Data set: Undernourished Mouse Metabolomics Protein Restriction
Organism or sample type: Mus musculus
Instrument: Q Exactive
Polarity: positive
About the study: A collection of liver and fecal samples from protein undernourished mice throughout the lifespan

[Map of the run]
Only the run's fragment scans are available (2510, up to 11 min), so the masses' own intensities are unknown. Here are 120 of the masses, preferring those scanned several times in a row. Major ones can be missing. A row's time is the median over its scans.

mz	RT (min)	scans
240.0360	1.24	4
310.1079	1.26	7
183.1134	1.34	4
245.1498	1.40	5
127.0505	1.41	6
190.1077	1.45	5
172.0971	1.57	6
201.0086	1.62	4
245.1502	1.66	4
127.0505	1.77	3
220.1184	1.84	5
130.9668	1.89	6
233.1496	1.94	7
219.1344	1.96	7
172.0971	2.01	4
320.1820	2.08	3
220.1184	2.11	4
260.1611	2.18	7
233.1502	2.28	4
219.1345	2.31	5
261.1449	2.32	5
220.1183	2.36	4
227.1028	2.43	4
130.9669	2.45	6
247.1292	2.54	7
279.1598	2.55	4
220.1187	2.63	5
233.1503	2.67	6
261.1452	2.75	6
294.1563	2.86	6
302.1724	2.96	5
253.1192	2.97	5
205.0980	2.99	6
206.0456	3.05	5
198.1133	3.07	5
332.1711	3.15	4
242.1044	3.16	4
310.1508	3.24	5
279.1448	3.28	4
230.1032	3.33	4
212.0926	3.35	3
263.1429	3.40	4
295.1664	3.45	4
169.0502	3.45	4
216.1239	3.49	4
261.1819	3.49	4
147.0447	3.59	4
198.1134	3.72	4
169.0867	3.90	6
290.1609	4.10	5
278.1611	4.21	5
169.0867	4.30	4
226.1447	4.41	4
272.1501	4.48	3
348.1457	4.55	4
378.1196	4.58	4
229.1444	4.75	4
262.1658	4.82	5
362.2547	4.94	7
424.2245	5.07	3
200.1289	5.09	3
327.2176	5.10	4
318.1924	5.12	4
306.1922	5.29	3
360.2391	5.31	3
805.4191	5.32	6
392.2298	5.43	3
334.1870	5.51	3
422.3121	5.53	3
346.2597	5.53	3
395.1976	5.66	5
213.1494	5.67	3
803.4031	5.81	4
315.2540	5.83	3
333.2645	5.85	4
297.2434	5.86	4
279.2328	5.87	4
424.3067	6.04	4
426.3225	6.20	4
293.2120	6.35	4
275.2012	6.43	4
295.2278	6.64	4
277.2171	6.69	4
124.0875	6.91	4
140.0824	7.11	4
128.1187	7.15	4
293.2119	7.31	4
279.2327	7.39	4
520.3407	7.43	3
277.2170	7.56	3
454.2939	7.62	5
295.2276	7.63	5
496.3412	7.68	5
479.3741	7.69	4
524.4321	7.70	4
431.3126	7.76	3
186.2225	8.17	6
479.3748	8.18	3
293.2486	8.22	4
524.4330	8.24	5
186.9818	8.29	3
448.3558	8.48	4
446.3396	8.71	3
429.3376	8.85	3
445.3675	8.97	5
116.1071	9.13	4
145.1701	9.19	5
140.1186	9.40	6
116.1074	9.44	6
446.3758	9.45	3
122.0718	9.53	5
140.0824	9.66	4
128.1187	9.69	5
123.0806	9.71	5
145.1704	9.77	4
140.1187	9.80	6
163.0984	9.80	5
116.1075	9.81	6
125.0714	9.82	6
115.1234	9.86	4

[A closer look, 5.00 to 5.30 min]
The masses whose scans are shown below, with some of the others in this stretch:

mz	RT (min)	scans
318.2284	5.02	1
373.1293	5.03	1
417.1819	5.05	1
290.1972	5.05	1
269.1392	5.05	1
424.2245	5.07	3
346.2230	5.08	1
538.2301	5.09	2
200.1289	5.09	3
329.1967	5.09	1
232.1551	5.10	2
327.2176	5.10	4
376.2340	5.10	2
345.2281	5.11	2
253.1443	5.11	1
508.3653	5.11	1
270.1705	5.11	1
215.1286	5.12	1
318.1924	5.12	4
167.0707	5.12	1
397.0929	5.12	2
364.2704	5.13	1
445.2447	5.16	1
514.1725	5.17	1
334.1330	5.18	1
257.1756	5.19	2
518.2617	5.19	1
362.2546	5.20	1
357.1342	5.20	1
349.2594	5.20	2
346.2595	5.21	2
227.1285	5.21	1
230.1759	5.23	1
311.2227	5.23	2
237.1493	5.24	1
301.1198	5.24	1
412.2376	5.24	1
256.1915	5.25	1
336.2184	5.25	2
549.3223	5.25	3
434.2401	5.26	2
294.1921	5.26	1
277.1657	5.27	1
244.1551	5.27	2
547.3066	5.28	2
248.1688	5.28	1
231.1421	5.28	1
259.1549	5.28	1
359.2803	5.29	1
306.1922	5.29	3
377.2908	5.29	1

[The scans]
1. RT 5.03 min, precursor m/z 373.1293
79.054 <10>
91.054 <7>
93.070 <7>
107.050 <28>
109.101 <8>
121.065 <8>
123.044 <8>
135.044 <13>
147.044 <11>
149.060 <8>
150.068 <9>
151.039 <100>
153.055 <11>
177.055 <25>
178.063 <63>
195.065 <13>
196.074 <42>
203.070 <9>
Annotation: Tentative composition C20H21O7+.
Assigned peaks:
  203.070 C12H11O3+ loss of C8H10O4
  196.074 C10H12O4+•
  195.065 C10H11O4+ loss of C10H10O3
  178.063 C10H10O3+•
  177.055 C10H9O3+ loss of C10H12O4
  153.055 C8H9O3+
  151.039 C8H7O3+
  149.060 C9H9O2+
  147.044 C9H7O2+
  135.044 C8H7O2+
  123.044 C7H7O2+
  121.065 C8H9O+
  109.101 C8H13+
  107.050 C7H7O+
  93.070 C7H9+
  91.054 C7H7+
  79.054 C6H7+

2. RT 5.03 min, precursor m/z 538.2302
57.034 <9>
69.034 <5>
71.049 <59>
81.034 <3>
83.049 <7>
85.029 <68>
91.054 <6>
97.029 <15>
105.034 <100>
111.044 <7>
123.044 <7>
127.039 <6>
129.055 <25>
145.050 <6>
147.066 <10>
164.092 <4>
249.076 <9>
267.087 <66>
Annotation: Ion C26H36NO11+, likely [M+NH4]+ of C26H32O11; structure open.
Assigned peaks:
  267.087 C13H15O6+
  249.076 C13H13O5+
  164.092 C6H14NO4+
  147.066 C6H11O4+
  145.050 C6H9O4+
  129.055 C6H9O3+
  127.039 C6H7O3+
  123.044 C7H7O2+
  111.044 C6H7O2+
  105.034 C7H5O+
  97.029 C5H5O2+
  91.054 C7H7+
  85.029 C4H5O2+
  83.049 C5H7O+
  71.049 C4H7O+
  69.034 C4H5O+
  57.034 C3H5O+

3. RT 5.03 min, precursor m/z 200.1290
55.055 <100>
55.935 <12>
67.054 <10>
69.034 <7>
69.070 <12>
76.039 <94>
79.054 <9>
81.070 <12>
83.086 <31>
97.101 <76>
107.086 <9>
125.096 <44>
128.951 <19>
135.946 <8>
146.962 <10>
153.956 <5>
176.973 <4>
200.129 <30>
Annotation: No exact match. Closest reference: 3-hydroxynonanoyl glycine, CCCCCCC(O)CC(=O)NCC(=O)O ([M+H-H2O]+ 214.1438), shifted by -14.0157 (-CH2). That gives C10H18NO3+. The scaffold is a hypothesis.
Assigned peaks:
  200.129 precursor
  125.096 C8H13O+ loss of C2H5NO2
  107.086 C8H11+ loss of C2H7NO3
  97.101 C7H13+ loss of C3H5NO3
  83.086 C6H11+ loss of C4H7NO3
  81.070 C6H9+ loss of C4H9NO3
  79.054 C6H7+ loss of C4H11NO3
  76.039 C2H6NO2+ loss of C8H12O
  69.070 C5H9+ loss of C5H9NO3
  69.034 C4H5O+ loss of C6H13NO2
  67.054 C5H7+ loss of C5H11NO3
  55.055 C4H7+ loss of C6H11NO3

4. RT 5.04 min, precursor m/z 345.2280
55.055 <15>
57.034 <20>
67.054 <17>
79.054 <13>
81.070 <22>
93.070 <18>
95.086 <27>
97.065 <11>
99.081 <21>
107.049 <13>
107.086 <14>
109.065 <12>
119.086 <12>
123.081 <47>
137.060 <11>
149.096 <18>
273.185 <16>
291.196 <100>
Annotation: Ion C18H33O6+, likely [M+H]+ of C18H32O6; structure open.
Structure candidates for C18H32O6 [M+H]+, most likely first:
  delta14-10-PhytoF, CCC(O)C=CC1OC(C(O)CCCCCCCC(=O)O)CC1O: 0.07
  FA 18:2+4O, CCC(O)C1CC(O)C(C=CC(O)CCCCCCCC(=O)O)O1: 0.06
  delta10-13-PhytoF, CCC1OC(C(O)C=CC(O)CCCCCCCC(=O)O)CC1O: 0.04
  delta14-9-PhytoF, CCC(O)C=CC(O)C1CC(O)C(CCCCCCCC(=O)O)O1: 0.04
  something else: 0.79
Assigned peaks:
  291.196 C18H27O3+ loss of 3 H2O
  273.185 C18H25O2+
  149.096 C10H13O+
  137.060 C8H9O2+
  123.081 C8H11O+
  119.086 C9H11+
  109.065 C7H9O+
  107.086 C8H11+
  107.049 C7H7O+
  99.081 C6H11O+
  97.065 C6H9O+
  95.086 C7H11+
  93.070 C7H9+
  81.070 C6H9+
  79.054 C6H7+
  67.054 C5H7+
  57.034 C3H5O+
  55.055 C4H7+

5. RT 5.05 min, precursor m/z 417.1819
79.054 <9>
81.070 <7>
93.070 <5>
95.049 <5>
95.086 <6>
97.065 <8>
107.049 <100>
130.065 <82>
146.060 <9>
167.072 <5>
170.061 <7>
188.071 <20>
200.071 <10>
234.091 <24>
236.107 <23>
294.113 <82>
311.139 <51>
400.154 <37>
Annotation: Ion C25H25N2O4+, likely [M+H]+ of C25H24N2O4; structure open.
Assigned peaks:
  400.154 C25H22NO4+ loss of NH3
  311.139 C18H19N2O3+ loss of C7H6O
  294.113 C18H16NO3+ loss of C7H9NO
  236.107 C16H14NO+ loss of C9H11NO3
  234.091 C16H12NO+ loss of C9H13NO3
  200.071 C12H10NO2+
  188.071 C11H10NO2+
  170.061 C11H8NO+
  146.060 C9H8NO+
  130.065 C9H8N+
  107.049 C7H7O+
  97.065 C6H9O+
  95.086 C7H11+
  95.049 C6H7O+
  93.070 C7H9+
  81.070 C6H9+
  79.054 C6H7+

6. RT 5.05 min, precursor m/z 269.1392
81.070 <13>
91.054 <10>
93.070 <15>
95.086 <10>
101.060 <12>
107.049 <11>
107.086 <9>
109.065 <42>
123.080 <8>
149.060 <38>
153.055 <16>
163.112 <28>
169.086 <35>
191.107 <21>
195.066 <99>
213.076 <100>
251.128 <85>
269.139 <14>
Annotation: Composition C14H21O5+; not identified further.
Assigned peaks:
  269.139 precursor
  251.128 C14H19O4+ loss of H2O
  213.076 C10H13O5+ loss of C4H8
  195.066 C10H11O4+ loss of C4H10O
  191.107 C12H15O2+ loss of C2H6O3
  169.086 C9H13O3+ loss of C5H8O2
  163.112 C11H15O+ loss of C3H6O4
  153.055 C8H9O3+ loss of C6H12O2
  149.060 C9H9O2+ loss of C5H12O3
  123.080 C8H11O+ loss of C6H10O4
  109.065 C7H9O+ loss of C7H12O4
  107.086 C8H11+ loss of C6H10O5
  107.049 C7H7O+ loss of C7H14O4
  101.060 C5H9O2+ loss of C9H12O3
  95.086 C7H11+ loss of C7H10O5
  93.070 C7H9+ loss of C7H12O5
  91.054 C7H7+ loss of C7H14O5
  81.070 C6H9+ loss of C8H12O5

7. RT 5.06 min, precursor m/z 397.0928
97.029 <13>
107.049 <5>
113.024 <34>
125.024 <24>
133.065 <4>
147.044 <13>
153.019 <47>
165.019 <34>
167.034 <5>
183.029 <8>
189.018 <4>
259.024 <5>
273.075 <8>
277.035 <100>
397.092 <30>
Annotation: Ion C21H17O8+, likely [M+H]+ of C21H16O8; structure open.
Assigned peaks:
  397.092 precursor
  277.035 C13H9O7+ loss of C8H8O
  273.075 C15H13O5+ loss of C6H4O3
  259.024 C13H7O6+ loss of C8H10O2
  183.029 C8H7O5+
  167.034 C8H7O4+
  165.019 C8H5O4+
  153.019 C7H5O4+
  147.044 C9H7O2+
  133.065 C9H9O+
  125.024 C6H5O3+
  113.024 C5H5O3+
  107.049 C7H7O+
  97.029 C5H5O2+

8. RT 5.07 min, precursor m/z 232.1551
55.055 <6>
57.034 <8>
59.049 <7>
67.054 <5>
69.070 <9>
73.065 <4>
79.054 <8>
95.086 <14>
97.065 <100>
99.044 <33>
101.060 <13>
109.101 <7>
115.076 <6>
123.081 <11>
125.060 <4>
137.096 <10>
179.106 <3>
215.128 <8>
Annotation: Composition C11H22NO4+; not identified further.
Assigned peaks:
  215.128 C11H19O4+ loss of NH3
  137.096 C9H13O+
  125.060 C7H9O2+
  123.081 C8H11O+
  115.076 C6H11O2+ loss of C5H11NO2
  109.101 C8H13+ loss of C3H9NO4
  101.060 C5H9O2+ loss of C6H13NO2
  99.044 C5H7O2+ loss of C6H15NO2
  97.065 C6H9O+ loss of C5H13NO3
  95.086 C7H11+ loss of C4H11NO4
  79.054 C6H7+
  73.065 C4H9O+ loss of C7H13NO3
  69.070 C5H9+ loss of C6H13NO4
  67.054 C5H7+ loss of C6H15NO4
  59.049 C3H7O+ loss of C8H15NO3
  57.034 C3H5O+ loss of C8H17NO3
  55.055 C4H7+ loss of C7H15NO4

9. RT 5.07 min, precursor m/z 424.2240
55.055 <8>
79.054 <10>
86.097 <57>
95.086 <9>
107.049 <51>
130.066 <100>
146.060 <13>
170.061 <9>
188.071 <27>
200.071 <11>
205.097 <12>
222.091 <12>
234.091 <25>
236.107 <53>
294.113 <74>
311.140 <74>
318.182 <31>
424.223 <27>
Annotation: Ion C24H30N3O4+, likely [M+H]+ of C24H29N3O4; structure open.
Assigned peaks:
  424.223 precursor
  318.182 C17H24N3O3+ loss of C7H6O
  311.140 C18H19N2O3+ loss of C6H11NO
  294.113 C18H16NO3+ loss of C6H14N2O
  236.107 C16H14NO+ loss of C8H16N2O3
  234.091 C16H12NO+ loss of C8H18N2O3
  222.091 C15H12NO+
  205.097 C11H13N2O2+
  200.071 C12H10NO2+
  188.071 C11H10NO2+
  170.061 C11H8NO+
  146.060 C9H8NO+
  130.066 C9H8N+
  107.049 C7H7O+
  95.086 C7H11+
  86.097 C5H12N+
  79.054 C6H7+
  55.055 C4H7+

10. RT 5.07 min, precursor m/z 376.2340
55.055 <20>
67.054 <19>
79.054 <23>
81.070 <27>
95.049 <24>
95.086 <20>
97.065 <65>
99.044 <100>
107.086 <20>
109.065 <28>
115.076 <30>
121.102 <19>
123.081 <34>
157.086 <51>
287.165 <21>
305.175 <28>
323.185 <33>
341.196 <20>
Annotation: Ion C18H34NO7+, likely [M+NH4]+ of C18H30O7; structure open.
Assigned peaks:
  341.196 C18H29O6+ loss of H2O + NH3
  323.185 C18H27O5+ loss of 2 H2O + NH3
  305.175 C18H25O4+
  287.165 C18H23O3+
  157.086 C8H13O3+
  123.081 C8H11O+
  121.102 C9H13+
  115.076 C6H11O2+
  109.065 C7H9O+
  107.086 C8H11+
  99.044 C5H7O2+
  97.065 C6H9O+
  95.086 C7H11+
  95.049 C6H7O+
  81.070 C6H9+
  79.054 C6H7+
  67.054 C5H7+
  55.055 C4H7+

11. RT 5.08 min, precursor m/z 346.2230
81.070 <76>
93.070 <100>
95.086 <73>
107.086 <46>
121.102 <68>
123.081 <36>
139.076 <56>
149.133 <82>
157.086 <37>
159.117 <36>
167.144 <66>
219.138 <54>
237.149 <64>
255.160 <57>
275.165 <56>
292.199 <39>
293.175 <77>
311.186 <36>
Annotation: Tentative composition C17H32NO6+.
Assigned peaks:
  311.186 C17H27O5+ loss of H2O + NH3
  293.175 C17H25O4+ loss of 2 H2O + NH3
  275.165 C17H23O3+
  255.160 C14H23O4+ loss of C3H9NO2
  237.149 C14H21O3+
  219.138 C14H19O2+
  167.144 C11H19O+ loss of C6H13NO5
  159.117 C12H15+
  157.086 C8H13O3+ loss of C9H19NO3
  149.133 C11H17+ loss of C6H15NO6
  139.076 C8H11O2+
  123.081 C8H11O+
  121.102 C9H13+
  107.086 C8H11+
  95.086 C7H11+
  93.070 C7H9+
  81.070 C6H9+

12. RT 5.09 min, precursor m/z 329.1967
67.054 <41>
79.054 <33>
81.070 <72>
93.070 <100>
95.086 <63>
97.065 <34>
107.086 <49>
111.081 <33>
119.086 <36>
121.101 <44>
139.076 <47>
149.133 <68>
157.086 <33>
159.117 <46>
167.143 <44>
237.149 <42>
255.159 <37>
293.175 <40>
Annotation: Tentative composition C17H29O6+.
Assigned peaks:
  293.175 C17H25O4+ loss of 2 H2O
  255.159 C14H23O4+ loss of C3H6O2
  237.149 C14H21O3+ loss of C3H8O3
  167.143 C11H19O+ loss of C6H10O5
  159.117 C12H15+
  157.086 C8H13O3+ loss of C9H16O3
  149.133 C11H17+ loss of C6H12O6
  139.076 C8H11O2+ loss of C9H18O4
  121.101 C9H13+
  119.086 C9H11+
  111.081 C7H11O+
  107.086 C8H11+
  97.065 C6H9O+
  95.086 C7H11+
  93.070 C7H9+
  81.070 C6H9+
  79.054 C6H7+
  67.054 C5H7+

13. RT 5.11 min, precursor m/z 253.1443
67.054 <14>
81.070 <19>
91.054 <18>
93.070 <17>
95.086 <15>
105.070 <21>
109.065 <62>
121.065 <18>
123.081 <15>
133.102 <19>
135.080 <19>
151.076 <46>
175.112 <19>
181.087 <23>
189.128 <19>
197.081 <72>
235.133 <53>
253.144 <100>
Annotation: Composition C14H21O4+; not identified further.
Assigned peaks:
  253.144 precursor
  235.133 C14H19O3+ loss of H2O
  197.081 C10H13O4+ loss of C4H8
  189.128 C13H17O+ loss of CH2O2 + H2O
  181.087 C10H13O3+ loss of C4H8O
  175.112 C12H15O+ loss of C2H6O3
  151.076 C9H11O2+ loss of C5H10O2
  135.080 C9H11O+ loss of C5H10O3
  133.102 C10H13+ loss of C4H8O4
  123.081 C8H11O+ loss of C6H10O3
  121.065 C8H9O+ loss of C6H12O3
  109.065 C7H9O+ loss of C7H12O3
  105.070 C8H9+ loss of C6H12O4
  95.086 C7H11+ loss of C7H10O4
  93.070 C7H9+ loss of C7H12O4
  91.054 C7H7+ loss of C7H14O4
  81.070 C6H9+ loss of C8H12O4
  67.054 C5H7+ loss of C9H14O4

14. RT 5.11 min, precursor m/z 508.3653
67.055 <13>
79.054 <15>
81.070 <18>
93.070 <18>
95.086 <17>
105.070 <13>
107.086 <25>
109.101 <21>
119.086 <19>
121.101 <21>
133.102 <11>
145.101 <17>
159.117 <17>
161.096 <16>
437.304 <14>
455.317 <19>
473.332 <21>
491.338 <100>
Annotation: Ion C29H50NO6+, likely [M+NH4]+ of C29H46O6; structure open.
Assigned peaks:
  491.338 C29H47O6+ loss of NH3
  455.317 C29H43O4+ loss of 2 H2O + NH3
  161.096 C11H13O+
  159.117 C12H15+
  145.101 C11H13+
  133.102 C10H13+
  121.101 C9H13+
  119.086 C9H11+
  109.101 C8H13+
  107.086 C8H11+
  105.070 C8H9+
  95.086 C7H11+
  93.070 C7H9+
  81.070 C6H9+
  79.054 C6H7+
  67.055 C5H7+

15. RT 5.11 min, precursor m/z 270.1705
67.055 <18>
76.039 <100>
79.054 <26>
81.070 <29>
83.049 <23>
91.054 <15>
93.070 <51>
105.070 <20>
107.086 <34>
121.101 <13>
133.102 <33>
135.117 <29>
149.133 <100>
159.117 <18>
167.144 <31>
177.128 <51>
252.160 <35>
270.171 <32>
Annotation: Composition C14H24NO4+; not identified further. Class: Carboxylic acids and derivatives.
Structure candidates for C14H23NO4 [M+H]+, most likely first:
  CCCCCC1C(=O)CCC1CC(=O)NCC(=O)O (in silico): 0.12
  something else: 0.88
Assigned peaks:
  270.171 precursor
  252.160 C14H22NO3+ loss of H2O
  177.128 C12H17O+ loss of C2H7NO3
  167.144 C11H19O+ loss of C3H5NO3
  159.117 C12H15+
  149.133 C11H17+ loss of C3H7NO4
  135.117 C10H15+ loss of C4H9NO4
  133.102 C10H13+ loss of C4H11NO4
  121.101 C9H13+ loss of C5H11NO4
  107.086 C8H11+ loss of C6H13NO4
  105.070 C8H9+ loss of C6H15NO4
  93.070 C7H9+ loss of C7H15NO4
  91.054 C7H7+ loss of C7H17NO4
  83.049 C5H7O+ loss of C9H17NO3
  81.070 C6H9+ loss of C8H15NO4
  79.054 C6H7+ loss of C8H17NO4
  76.039 C2H6NO2+ loss of C12H18O2
  67.055 C5H7+

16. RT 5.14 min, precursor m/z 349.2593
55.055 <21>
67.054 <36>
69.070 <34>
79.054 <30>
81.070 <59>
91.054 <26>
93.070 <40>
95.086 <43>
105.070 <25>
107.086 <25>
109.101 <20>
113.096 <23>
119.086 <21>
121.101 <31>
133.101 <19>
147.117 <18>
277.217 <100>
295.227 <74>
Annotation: Ion C18H37O6+, likely [M+H]+ of C18H36O6; structure open. Class: Fatty Acyls.
Structure candidates for C18H36O6 [M+H]+, most likely first:
  9,10,12,13-Tetrahydroxyoctadecanoic acid, CCCCCC(O)C(O)CC(O)C(O)CCCCCCCC(=O)O: 0.19
  O=C(O)CCCCCCCC(O)CCC(O)C(O)CCCCCO (in silico): 0.05
  something else: 0.76
Assigned peaks:
  295.227 C18H31O3+ loss of 3 H2O
  277.217 C18H29O2+
  147.117 C11H15+
  133.101 C10H13+
  121.101 C9H13+
  119.086 C9H11+
  113.096 C7H13O+
  109.101 C8H13+
  107.086 C8H11+
  105.070 C8H9+
  95.086 C7H11+
  93.070 C7H9+
  91.054 C7H7+
  81.070 C6H9+
  79.054 C6H7+
  69.070 C5H9+
  67.054 C5H7+
  55.055 C4H7+

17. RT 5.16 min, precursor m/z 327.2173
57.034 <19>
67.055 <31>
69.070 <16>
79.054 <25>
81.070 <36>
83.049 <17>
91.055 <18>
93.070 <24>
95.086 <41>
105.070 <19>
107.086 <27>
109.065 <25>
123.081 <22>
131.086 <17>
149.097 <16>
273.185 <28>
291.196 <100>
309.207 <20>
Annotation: Comes out with scan 4, and the two masses fit one molecule, C18H32O6, as [M+H]+ there and [M+H-H2O]+ here. The ion is then C18H31O5+.
Assigned peaks:
  309.207 C18H29O4+ loss of H2O
  291.196 C18H27O3+ loss of 2 H2O
  273.185 C18H25O2+ loss of 3 H2O
  149.097 C10H13O+ loss of C8H18O4
  131.086 C10H11+
  123.081 C8H11O+
  109.065 C7H9O+
  107.086 C8H11+
  105.070 C8H9+
  95.086 C7H11+
  93.070 C7H9+
  91.055 C7H7+
  83.049 C5H7O+
  81.070 C6H9+
  79.054 C6H7+
  69.070 C5H9+
  67.055 C5H7+

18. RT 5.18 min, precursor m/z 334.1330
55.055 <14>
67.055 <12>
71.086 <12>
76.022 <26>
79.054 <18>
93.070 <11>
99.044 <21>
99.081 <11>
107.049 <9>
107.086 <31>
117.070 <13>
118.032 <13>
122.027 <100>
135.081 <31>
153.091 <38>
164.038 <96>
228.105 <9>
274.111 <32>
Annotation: Ion C14H24NO6S+, likely [M+H]+ of C14H23NO6S; structure open. Class: Carboxylic acids and derivatives.
Structure candidates for C14H23NO6S [M+H]+, most likely first:
  CC(=O)NC(CSC1CC(=O)OC1CCCCCO)C(=O)O: 0.08
  CCCCC(O)C1OC(=O)CC1SCC(NC(C)=O)C(=O)O (in silico): 0.03
  something else: 0.89
Assigned peaks:
  274.111 C12H20NO4S+ loss of C2H4O2
  228.105 C11H18NO2S+ loss of C3H6O4
  164.038 C5H10NO3S+ loss of C9H14O3
  153.091 C9H13O2+ loss of C5H11NO4S
  135.081 C9H11O+ loss of C5H13NO5S
  122.027 C3H8NO2S+
  118.032 C4H8NOS+
  117.070 C9H9+
  107.086 C8H11+
  107.049 C7H7O+
  99.081 C6H11O+
  99.044 C5H7O2+
  93.070 C7H9+
  79.054 C6H7+
  76.022 C2H6NS+
  71.086 C5H11+
  67.055 C5H7+
  55.055 C4H7+

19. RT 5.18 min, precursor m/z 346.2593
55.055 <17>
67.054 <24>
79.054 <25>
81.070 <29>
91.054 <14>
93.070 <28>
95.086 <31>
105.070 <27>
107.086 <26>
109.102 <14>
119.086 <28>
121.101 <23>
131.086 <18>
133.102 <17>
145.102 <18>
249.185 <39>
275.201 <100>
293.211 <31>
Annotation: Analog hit: alprostadil | CCCCCC(O)C=CC1C(O)CC(=O)C1CCCCCCC(=O)O | [M+NH4]+ | delta -26.0157 | -C2H2. That gives C18H32O5 ([M+NH4]+). The scaffold is a hypothesis.
Assigned peaks:
  293.211 C18H29O3+ loss of 2 H2O + NH3
  275.201 C18H27O2+
  249.185 C16H25O2+
  145.102 C11H13+
  133.102 C10H13+
  131.086 C10H11+
  121.101 C9H13+
  119.086 C9H11+
  109.102 C8H13+
  107.086 C8H11+
  105.070 C8H9+
  95.086 C7H11+
  93.070 C7H9+
  91.054 C7H7+
  81.070 C6H9+
  79.054 C6H7+
  67.054 C5H7+
  55.055 C4H7+

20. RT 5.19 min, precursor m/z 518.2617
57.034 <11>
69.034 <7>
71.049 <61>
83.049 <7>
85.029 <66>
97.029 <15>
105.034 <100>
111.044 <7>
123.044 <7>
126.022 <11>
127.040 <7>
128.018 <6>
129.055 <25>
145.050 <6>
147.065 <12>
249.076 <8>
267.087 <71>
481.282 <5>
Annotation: Ion C24H40NO11+, likely [M+NH4]+ of C24H36O11; structure open.
Assigned peaks:
  267.087 C13H15O6+
  249.076 C13H13O5+
  147.065 C6H11O4+
  145.050 C6H9O4+
  129.055 C6H9O3+
  127.040 C6H7O3+
  123.044 C7H7O2+
  111.044 C6H7O2+
  105.034 C7H5O+
  97.029 C5H5O2+
  85.029 C4H5O2+
  83.049 C5H7O+
  71.049 C4H7O+
  69.034 C4H5O+
  57.034 C3H5O+

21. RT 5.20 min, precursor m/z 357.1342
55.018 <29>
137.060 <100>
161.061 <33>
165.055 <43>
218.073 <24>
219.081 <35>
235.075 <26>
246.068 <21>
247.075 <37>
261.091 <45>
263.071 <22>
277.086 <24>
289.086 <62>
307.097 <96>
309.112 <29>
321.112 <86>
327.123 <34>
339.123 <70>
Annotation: Level 4: C20H21O6+.
Assigned peaks:
  339.123 C20H19O5+ loss of H2O
  327.123 C19H19O5+ loss of CH2O
  321.112 C20H17O4+ loss of 2 H2O
  309.112 C19H17O4+ loss of CH4O2
  307.097 C19H15O4+
  289.086 C19H13O3+
  277.086 C18H13O3+
  263.071 C17H11O3+
  261.091 C18H13O2+
  247.075 C17H11O2+
  246.068 C17H10O2+•
  235.075 C16H11O2+ loss of C4H10O4
  219.081 C16H11O+ loss of C4H10O5
  218.073 C16H10O+•
  165.055 C9H9O3+ loss of C11H12O3
  161.061 C10H9O2+ loss of C10H12O4
  137.060 C8H9O2+
  55.018 C3H3O+

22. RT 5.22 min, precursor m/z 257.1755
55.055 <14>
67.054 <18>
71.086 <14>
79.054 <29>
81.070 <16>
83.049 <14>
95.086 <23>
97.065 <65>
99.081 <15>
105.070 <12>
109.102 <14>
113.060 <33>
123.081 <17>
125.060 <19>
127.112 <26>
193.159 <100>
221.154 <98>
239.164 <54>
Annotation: Ion C14H25O4+, likely [M+H]+ of C14H24O4; structure open.
Assigned peaks:
  239.164 C14H23O3+ loss of H2O
  221.154 C14H21O2+ loss of 2 H2O
  193.159 C13H21O+ loss of CH2O2 + H2O
  127.112 C8H15O+ loss of C6H10O3
  125.060 C7H9O2+ loss of C7H16O2
  123.081 C8H11O+ loss of C6H14O3
  113.060 C6H9O2+ loss of C8H16O2
  109.102 C8H13+ loss of C6H12O4
  105.070 C8H9+
  99.081 C6H11O+ loss of C8H14O3
  97.065 C6H9O+ loss of C8H16O3
  95.086 C7H11+ loss of C7H14O4
  83.049 C5H7O+ loss of C9H18O3
  81.070 C6H9+ loss of C8H16O4
  79.054 C6H7+ loss of C8H18O4
  71.086 C5H11+ loss of C9H14O4
  67.054 C5H7+ loss of C9H18O4
  55.055 C4H7+

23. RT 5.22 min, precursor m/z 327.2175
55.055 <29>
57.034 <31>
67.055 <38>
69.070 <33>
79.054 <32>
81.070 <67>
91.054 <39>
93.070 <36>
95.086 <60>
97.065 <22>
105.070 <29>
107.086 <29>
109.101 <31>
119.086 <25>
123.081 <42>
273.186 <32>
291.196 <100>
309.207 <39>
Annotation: Appears at about the same time as scan 4, and the two masses fit one molecule, C18H32O6, as [M+H]+ there and [M+H-H2O]+ here. That would make the ion C18H31O5+.
Assigned peaks:
  309.207 C18H29O4+ loss of H2O
  291.196 C18H27O3+ loss of 2 H2O
  273.186 C18H25O2+ loss of 3 H2O
  123.081 C8H11O+
  119.086 C9H11+
  109.101 C8H13+
  107.086 C8H11+
  105.070 C8H9+
  97.065 C6H9O+
  95.086 C7H11+
  93.070 C7H9+
  91.054 C7H7+
  81.070 C6H9+
  79.054 C6H7+
  69.070 C5H9+
  67.055 C5H7+
  55.055 C4H7+

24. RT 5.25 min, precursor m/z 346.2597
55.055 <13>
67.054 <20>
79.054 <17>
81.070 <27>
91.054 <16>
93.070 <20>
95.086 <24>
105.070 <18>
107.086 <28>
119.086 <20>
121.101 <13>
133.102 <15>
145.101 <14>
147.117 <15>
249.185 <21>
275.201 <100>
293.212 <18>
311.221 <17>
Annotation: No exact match. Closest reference: alprostadil, CCCCCC(O)C=CC1C(O)CC(=O)C1CCCCCCC(=O)O ([M+NH4]+ 372.2744), shifted by -26.0157 (-C2H2). Formula C18H32O5, [M+NH4]+. Treat the relationship as a lead only.
Assigned peaks:
  293.212 C18H29O3+ loss of 2 H2O + NH3
  275.201 C18H27O2+
  249.185 C16H25O2+
  147.117 C11H15+
  145.101 C11H13+
  133.102 C10H13+
  121.101 C9H13+
  119.086 C9H11+
  107.086 C8H11+
  105.070 C8H9+
  95.086 C7H11+
  93.070 C7H9+
  91.054 C7H7+
  81.070 C6H9+
  79.054 C6H7+
  67.054 C5H7+
  55.055 C4H7+

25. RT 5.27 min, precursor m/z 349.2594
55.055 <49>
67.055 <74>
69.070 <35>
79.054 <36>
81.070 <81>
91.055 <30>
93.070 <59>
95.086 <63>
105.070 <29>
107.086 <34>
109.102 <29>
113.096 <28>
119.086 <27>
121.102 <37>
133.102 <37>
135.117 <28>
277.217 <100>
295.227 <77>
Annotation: Ion C18H37O6+, likely [M+H]+ of C18H36O6; structure open. Class: Fatty Acyls.
Structure candidates for C18H36O6 [M+H]+, most likely first:
  9,10,12,13-Tetrahydroxyoctadecanoic acid, CCCCCC(O)C(O)CC(O)C(O)CCCCCCCC(=O)O: 0.19
  O=C(O)CCCCCCCC(O)CCC(O)C(O)CCCCCO (in silico): 0.05
  something else: 0.76
Assigned peaks:
  295.227 C18H31O3+ loss of 3 H2O
  277.217 C18H29O2+
  135.117 C10H15+
  133.102 C10H13+
  121.102 C9H13+
  119.086 C9H11+
  113.096 C7H13O+
  109.102 C8H13+
  107.086 C8H11+
  105.070 C8H9+
  95.086 C7H11+
  93.070 C7H9+
  91.055 C7H7+
  81.070 C6H9+
  79.054 C6H7+
  69.070 C5H9+
  67.055 C5H7+
  55.055 C4H7+

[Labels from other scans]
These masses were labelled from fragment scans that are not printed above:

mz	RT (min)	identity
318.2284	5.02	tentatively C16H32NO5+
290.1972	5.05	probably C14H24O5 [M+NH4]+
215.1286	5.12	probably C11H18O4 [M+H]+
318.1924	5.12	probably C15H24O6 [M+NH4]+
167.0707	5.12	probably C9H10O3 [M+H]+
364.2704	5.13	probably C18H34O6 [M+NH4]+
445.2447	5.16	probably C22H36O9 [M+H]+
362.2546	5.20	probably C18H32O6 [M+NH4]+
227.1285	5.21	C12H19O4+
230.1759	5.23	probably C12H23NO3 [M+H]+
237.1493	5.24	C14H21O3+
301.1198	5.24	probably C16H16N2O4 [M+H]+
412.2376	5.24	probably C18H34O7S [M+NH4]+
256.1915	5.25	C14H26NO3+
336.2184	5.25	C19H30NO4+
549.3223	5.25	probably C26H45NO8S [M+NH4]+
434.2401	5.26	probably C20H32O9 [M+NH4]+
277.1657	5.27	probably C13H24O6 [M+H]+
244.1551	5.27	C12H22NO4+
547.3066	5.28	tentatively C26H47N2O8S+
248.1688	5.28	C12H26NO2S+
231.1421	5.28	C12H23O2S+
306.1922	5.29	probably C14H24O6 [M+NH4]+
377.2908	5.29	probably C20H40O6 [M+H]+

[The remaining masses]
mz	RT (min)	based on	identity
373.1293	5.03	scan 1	tentatively C20H21O7+
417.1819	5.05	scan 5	probably C25H24N2O4 [M+H]+
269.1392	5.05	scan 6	C14H21O5+
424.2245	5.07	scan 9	probably C24H29N3O4 [M+H]+
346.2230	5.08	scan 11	tentatively C17H32NO6+
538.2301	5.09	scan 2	probably C26H32O11 [M+NH4]+
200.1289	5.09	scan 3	C10H18NO3+
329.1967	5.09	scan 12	tentatively C17H29O6+
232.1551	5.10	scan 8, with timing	probably [M+NH4]+ of the molecule that gives 215.1286 (C11H18O4)
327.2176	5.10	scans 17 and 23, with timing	probably [M+H-H2O]+ of the molecule that gives 345.2281 (C18H32O6)
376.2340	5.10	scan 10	probably C18H30O7 [M+NH4]+
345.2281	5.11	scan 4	probably C18H32O6 [M+H]+
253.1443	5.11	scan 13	C14H21O4+
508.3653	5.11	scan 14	probably C29H46O6 [M+NH4]+
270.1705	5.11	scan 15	C14H24NO4+
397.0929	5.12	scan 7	probably C21H16O8 [M+H]+
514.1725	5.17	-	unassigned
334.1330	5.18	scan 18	probably C14H23NO6S [M+H]+
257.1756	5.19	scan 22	probably C14H24O4 [M+H]+
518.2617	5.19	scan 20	probably C24H36O11 [M+NH4]+
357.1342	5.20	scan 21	C20H21O6+
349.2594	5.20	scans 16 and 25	probably C18H36O6 [M+H]+
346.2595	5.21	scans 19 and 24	probably C18H32O5 [M+NH4]+
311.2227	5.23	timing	probably [M+H-H2O]+ of the molecule that gives 346.2595 (C18H32O5)
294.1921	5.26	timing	probably [M+NH4]+ of the molecule that gives 277.1657 (C13H24O6)
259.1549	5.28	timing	probably [M+H-H2O]+ of the molecule that gives 277.1657 (C13H24O6)
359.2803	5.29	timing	probably [M+H-H2O]+ of the molecule that gives 377.2908 (C20H40O6)

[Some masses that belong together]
- At 5.11 min, 2 masses probably come from one molecule, C18H32O6: 345.2281 [M+H]+ and 327.2176 [M+H-H2O]+.
- At 5.12 min, 2 masses probably come from one molecule, C11H18O4: 215.1286 [M+H]+ and 232.1551 [M+NH4]+.
- At 5.21 min, 2 masses probably come from one molecule, C18H32O5: 346.2595 [M+NH4]+ and 311.2227 [M+H-H2O]+.
- At 5.27 min, 3 masses probably come from one molecule, C13H24O6: 277.1657 [M+H]+, 294.1921 [M+NH4]+ and 259.1549 [M+H-H2O]+.
- At 5.29 min, 2 masses probably come from one molecule, C20H40O6: 377.2908 [M+H]+ and 359.2803 [M+H-H2O]+.